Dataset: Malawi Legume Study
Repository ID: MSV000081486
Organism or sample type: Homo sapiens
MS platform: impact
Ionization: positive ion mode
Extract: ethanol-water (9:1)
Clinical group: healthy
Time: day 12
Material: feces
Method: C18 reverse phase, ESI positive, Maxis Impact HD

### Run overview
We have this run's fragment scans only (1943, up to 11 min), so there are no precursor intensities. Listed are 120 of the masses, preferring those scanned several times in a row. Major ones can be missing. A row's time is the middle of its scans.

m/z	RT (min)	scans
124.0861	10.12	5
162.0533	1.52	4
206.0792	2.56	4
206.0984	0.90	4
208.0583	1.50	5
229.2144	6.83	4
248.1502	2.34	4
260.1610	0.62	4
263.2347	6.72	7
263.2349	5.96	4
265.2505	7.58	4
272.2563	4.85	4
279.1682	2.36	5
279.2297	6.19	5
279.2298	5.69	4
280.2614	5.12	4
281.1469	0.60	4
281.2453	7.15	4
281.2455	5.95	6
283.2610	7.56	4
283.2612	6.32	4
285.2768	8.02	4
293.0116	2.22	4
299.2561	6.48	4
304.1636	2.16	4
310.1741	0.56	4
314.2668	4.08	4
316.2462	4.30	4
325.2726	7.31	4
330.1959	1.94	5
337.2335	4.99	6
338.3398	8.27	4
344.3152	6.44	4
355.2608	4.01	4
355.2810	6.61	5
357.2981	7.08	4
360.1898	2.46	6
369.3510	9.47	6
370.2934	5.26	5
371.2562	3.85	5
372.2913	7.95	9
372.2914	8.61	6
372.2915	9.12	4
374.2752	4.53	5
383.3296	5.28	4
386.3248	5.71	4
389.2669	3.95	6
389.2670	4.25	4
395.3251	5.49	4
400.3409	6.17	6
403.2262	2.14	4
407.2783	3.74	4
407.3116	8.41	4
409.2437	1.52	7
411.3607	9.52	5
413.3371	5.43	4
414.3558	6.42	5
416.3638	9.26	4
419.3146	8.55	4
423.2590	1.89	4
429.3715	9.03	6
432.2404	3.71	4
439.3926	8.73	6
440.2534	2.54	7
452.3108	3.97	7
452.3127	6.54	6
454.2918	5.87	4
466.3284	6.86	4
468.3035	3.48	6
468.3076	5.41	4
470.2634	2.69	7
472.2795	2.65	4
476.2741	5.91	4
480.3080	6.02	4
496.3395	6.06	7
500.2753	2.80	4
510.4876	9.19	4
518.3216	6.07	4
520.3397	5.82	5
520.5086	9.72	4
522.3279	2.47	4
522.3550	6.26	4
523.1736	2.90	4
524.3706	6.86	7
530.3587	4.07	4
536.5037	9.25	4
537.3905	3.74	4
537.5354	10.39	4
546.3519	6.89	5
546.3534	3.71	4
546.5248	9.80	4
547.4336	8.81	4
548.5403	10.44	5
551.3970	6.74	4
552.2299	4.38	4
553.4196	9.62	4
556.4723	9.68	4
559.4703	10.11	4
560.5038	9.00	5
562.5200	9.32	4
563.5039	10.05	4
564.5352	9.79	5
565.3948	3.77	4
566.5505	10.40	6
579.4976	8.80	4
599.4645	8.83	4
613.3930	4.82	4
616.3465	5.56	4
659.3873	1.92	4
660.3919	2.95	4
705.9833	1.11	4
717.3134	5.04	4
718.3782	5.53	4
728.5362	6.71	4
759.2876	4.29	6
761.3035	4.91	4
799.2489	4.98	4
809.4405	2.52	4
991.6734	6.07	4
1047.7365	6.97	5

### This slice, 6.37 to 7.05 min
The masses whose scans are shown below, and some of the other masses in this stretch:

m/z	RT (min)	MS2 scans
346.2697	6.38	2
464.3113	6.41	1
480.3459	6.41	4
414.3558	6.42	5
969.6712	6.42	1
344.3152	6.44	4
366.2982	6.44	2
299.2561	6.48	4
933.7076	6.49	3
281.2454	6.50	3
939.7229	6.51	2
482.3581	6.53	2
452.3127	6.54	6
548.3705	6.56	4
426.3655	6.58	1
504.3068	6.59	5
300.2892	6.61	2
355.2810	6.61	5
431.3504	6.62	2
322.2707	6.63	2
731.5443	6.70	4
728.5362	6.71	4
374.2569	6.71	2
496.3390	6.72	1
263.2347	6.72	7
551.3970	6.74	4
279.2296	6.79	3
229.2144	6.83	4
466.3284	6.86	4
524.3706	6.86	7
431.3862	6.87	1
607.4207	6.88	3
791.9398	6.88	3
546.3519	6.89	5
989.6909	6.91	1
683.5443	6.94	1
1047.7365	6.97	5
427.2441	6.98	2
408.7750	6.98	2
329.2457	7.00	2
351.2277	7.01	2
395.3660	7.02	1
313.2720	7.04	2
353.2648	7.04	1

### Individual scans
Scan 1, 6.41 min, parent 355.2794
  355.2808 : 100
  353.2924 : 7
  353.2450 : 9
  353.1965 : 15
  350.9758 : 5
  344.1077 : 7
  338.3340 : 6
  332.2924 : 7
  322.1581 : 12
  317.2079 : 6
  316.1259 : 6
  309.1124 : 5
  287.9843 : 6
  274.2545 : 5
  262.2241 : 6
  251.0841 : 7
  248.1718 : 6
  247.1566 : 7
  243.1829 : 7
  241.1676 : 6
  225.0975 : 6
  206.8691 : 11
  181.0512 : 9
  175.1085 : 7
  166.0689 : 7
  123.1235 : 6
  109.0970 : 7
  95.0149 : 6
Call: Best ion formula, uncertain: C21H39O4+. A better scan would help confirm this.

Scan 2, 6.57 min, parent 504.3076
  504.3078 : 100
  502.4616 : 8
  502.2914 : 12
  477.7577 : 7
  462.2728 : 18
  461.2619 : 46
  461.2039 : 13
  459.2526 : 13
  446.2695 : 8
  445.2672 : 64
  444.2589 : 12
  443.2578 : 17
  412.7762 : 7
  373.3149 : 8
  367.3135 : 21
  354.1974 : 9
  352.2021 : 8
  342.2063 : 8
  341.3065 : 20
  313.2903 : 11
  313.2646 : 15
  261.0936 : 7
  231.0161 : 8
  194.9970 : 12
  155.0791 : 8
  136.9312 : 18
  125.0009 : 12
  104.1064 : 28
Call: Tentatively the lipid LPE 18:0 (C23H48NO7P, [M+Na]+). A better scan would help confirm this. Confidence 0.69.
Fragment ions:
  104.1064 C5H14NO+
  341.3065 C21H41O3+
  367.3135 C21H44NaO3+
  461.2619 C21H43NaO7P+ (loss of C2H5N)
  504.3078 C23H48NNaO7P+ (precursor)

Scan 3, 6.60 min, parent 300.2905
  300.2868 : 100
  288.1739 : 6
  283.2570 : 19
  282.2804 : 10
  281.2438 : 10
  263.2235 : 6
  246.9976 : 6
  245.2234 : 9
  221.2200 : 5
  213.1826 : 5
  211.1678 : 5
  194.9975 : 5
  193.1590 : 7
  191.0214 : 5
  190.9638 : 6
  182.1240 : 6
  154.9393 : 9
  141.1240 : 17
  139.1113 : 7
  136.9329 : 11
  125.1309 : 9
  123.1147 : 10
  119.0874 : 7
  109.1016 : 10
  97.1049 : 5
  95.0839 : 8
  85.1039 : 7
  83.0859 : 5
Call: Composition C18H38NO2+; not identified further. A better scan would help confirm this.

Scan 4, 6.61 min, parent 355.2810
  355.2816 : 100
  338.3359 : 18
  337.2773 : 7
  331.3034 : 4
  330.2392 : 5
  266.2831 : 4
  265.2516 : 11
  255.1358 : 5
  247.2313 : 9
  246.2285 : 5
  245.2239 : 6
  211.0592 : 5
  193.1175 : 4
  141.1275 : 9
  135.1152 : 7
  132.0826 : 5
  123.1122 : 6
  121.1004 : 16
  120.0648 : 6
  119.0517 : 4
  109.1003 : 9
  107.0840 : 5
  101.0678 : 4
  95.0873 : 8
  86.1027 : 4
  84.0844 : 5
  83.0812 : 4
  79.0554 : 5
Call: Likely formula C21H38O4 ([M+H]+, ion C21H39O4+).

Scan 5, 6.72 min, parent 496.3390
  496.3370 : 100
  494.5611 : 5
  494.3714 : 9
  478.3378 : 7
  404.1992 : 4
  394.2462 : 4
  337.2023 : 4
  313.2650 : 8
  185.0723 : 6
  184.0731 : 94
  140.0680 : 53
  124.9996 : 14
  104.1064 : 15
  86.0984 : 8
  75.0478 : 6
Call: Level 3: LPC 16:0 | C24H50NO7P | [M+H]+.
Fragment ions:
  104.1064 C5H14NO+
  124.9996 C2H6O4P+
  496.3370 C24H51NO7P+ (precursor)

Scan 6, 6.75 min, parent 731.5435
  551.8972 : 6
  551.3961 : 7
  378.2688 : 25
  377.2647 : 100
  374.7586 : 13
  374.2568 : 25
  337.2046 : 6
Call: Composition C42H76NaO8+; not identified further. Confidence 0.99.

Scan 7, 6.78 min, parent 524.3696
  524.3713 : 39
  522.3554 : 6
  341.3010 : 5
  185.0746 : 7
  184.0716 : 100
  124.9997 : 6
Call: Composition C26H55NO7P+; not identified further. Confidence 1.00.
Fragment ions:
  124.9997 C2H6O4P+
  184.0716 C5H15NO4P+
  341.3010 C21H41O3+
  524.3713 C26H55NO7P+ (precursor)

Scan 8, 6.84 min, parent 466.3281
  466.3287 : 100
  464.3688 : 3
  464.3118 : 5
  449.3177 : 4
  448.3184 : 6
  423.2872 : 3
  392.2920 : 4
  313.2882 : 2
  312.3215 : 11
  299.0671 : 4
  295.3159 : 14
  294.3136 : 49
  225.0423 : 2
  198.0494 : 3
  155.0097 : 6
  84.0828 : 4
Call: Likely formula C23H48NO6P ([M+H]+, ion C23H49NO6P+). Confidence 0.93.
Fragment ions:
  155.0097 C3H8O5P+
  294.3136 C20H40N+
  312.3215 C20H42NO+
  392.2920 C20H43NO4P+ (loss of C3H6O2)
  423.2872 C21H44O6P+ (loss of C2H5N)
  448.3184 C23H47NO5P+ (loss of H2O)
  466.3287 C23H49NO6P+ (precursor)
Chance of each structure for C23H48NO6P [M+H]+:
  CCCCCCCCC=CCCCCCCCCNCCOP(=O)(O)OCC(O)CO (in silico) 0.09
  something else 0.91

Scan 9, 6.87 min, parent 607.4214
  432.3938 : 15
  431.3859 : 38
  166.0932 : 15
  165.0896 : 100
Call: Likely formula C35H58O8 ([M+H]+, ion C35H59O8+). Confidence 0.79. Likely class: Prenol lipids.
Fragment ions:
  165.0896 C10H13O2+
  431.3859 C29H51O2+
Chance of each structure for C35H58O8 [M+H]+:
  Cc1c(C)c2c(c(C)c1OC1OC(C(=O)O)C(O)C(O)C1O)CCC(C)(CCCC(C)CCCC(C)CCCC(C)C)O2 (in silico) 0.20
  something else 0.80

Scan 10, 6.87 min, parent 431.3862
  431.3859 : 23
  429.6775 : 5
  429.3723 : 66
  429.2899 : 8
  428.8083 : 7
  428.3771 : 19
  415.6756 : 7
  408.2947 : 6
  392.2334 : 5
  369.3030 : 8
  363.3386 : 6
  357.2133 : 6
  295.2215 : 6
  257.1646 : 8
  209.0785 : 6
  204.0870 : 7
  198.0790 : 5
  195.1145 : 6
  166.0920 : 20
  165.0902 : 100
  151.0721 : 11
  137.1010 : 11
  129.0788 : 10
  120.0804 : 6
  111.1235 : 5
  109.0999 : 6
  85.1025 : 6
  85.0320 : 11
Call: Best ion formula, uncertain: C29H51O2+.

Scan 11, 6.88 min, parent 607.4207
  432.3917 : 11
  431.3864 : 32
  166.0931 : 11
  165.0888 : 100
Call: Likely formula C35H58O8 ([M+H]+, ion C35H59O8+). Confidence 0.79. Likely class: Prenol lipids.
Fragment ions:
  165.0888 C10H13O2+
  431.3864 C29H51O2+
Chance of each structure for C35H58O8 [M+H]+:
  Cc1c(C)c2c(c(C)c1OC1OC(C(=O)O)C(O)C(O)C1O)CCC(C)(CCCC(C)CCCC(C)CCCC(C)C)O2 (in silico) 0.20
  something else 0.80

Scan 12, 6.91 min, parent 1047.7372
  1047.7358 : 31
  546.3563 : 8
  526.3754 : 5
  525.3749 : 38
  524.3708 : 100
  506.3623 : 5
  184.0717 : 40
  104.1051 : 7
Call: Composition C52H109N2O14P2+; not identified further. Some main peaks are unassigned, so the spectrum may be mixed.

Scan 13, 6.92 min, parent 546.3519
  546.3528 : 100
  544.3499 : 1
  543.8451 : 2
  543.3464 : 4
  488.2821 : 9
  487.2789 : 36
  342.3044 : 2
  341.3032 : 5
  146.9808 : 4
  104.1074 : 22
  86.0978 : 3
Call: LPC 18:0, C26H54NO7P, [M+Na]+ (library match). Belongs to lysophosphatidylcholine.
Fragment ions:
  86.0978 C5H12N+
  104.1074 C5H14NO+
  146.9808 C2H5NaO4P+
  341.3032 C21H41O3+
  487.2789 C23H45NaO7P+ (loss of C3H9N)

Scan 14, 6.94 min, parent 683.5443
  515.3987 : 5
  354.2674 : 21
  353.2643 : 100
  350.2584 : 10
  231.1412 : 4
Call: Composition C38H76NaO8+; not identified further. Confidence 0.99.

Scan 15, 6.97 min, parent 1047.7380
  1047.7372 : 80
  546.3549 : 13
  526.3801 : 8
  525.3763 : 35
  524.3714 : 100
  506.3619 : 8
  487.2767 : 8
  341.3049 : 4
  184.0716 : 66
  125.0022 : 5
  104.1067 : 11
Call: Elutes with scan 13, and together they fit one molecule, C26H54NO7P, as [M+Na]+ there and [2M+H]+ here. The ion is then C52H109N2O14P2+.

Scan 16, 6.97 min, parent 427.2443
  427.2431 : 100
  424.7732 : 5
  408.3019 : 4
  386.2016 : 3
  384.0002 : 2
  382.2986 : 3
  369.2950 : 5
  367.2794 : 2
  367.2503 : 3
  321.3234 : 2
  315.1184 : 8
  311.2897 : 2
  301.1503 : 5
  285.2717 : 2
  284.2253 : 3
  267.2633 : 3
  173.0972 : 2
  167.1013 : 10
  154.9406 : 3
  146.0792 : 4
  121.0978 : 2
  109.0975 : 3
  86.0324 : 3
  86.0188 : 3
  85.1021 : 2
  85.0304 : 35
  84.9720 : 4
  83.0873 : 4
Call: Fragments with one fitting formula: 146.0792 C6H12NO3+, 85.1021 C6H13+.

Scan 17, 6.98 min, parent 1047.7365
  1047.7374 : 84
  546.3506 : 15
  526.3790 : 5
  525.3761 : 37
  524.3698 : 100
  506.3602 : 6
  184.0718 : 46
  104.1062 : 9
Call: Comes out with scan 13, and the two masses fit one molecule, C26H54NO7P, as [M+Na]+ there and [2M+H]+ here. So this ion is probably C52H109N2O14P2+.

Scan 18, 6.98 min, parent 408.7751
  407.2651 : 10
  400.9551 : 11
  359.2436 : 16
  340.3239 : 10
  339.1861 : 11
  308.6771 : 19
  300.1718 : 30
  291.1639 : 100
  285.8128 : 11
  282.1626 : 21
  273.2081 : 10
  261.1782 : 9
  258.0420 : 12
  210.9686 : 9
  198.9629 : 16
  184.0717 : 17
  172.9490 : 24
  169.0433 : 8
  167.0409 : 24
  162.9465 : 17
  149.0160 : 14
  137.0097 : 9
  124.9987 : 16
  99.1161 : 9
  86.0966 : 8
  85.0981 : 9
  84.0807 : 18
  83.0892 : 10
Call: Fragments with one fitting formula: 99.1161 C7H15+, 86.0966 C5H12N+, 84.0807 C5H10N+.

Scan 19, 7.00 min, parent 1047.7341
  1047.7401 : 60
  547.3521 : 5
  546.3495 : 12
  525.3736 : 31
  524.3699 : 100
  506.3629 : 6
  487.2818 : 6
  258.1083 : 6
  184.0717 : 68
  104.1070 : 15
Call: Elutes with scan 13, and together they fit one molecule, C26H54NO7P, as [M+Na]+ there and [2M+H]+ here. The ion is then C52H109N2O14P2+.

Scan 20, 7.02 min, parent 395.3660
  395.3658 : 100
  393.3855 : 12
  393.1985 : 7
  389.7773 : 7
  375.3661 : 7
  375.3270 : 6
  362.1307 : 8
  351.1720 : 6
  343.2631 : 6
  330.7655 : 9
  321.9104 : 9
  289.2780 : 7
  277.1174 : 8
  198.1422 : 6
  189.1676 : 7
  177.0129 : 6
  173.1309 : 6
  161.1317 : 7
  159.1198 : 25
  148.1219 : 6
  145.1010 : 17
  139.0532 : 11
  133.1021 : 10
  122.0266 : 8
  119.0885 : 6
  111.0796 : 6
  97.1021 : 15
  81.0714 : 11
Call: Best ion formula, uncertain: C29H47+. This spectrum alone may not be enough to confirm it.

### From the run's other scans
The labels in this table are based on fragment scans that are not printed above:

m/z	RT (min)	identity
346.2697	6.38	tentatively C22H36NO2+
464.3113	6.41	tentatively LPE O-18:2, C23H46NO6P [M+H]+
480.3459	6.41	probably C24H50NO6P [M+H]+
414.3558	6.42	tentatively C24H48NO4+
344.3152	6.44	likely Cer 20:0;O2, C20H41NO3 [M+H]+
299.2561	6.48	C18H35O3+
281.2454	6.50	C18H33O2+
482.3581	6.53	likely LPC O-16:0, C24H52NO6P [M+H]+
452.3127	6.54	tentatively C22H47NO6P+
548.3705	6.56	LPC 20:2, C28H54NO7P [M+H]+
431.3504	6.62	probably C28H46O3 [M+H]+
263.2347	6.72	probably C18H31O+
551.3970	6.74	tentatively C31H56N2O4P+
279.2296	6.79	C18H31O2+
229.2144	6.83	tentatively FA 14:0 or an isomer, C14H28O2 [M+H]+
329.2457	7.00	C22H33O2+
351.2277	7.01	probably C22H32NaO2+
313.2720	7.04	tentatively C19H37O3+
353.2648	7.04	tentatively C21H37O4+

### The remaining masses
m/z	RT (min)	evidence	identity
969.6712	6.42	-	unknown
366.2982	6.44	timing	probably [M+Na]+ of the molecule that gives 344.3152 (likely Cer 20:0;O2)
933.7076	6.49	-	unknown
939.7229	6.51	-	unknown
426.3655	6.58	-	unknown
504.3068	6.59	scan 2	tentatively LPE 18:0, C23H48NO7P [M+Na]+
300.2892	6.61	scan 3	probably C18H38NO2+
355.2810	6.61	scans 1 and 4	probably C21H38O4 [M+H]+
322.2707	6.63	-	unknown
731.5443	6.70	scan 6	C42H76NaO8+
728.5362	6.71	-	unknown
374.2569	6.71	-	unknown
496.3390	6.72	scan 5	LPC 16:0, C24H50NO7P [M+H]+
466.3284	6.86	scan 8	probably C23H48NO6P [M+H]+
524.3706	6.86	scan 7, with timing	probably [M+H]+ of the molecule that gives 546.3519 (putatively LPC 18:0)
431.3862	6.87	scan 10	tentatively C29H51O2+
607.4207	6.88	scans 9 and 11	probably C35H58O8 [M+H]+
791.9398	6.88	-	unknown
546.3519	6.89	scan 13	putatively LPC 18:0, C26H54NO7P [M+Na]+
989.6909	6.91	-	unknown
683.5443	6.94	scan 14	C38H76NaO8+
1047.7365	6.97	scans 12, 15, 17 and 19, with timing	probably [2M+H]+ of the molecule that gives 546.3519 (putatively LPC 18:0)
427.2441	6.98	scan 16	unknown
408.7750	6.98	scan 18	unknown
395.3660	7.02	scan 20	tentatively C29H47+

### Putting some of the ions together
- At 6.44 min, 2 masses probably come from one molecule, likely Cer 20:0;O2 (C20H41NO3): 344.3152 [M+H]+ and 366.2982 [M+Na]+.
- At 6.89 min, 3 masses probably come from one molecule, putatively LPC 18:0 (C26H54NO7P): 546.3519 [M+Na]+, 524.3706 [M+H]+ and 1047.7365 [2M+H]+.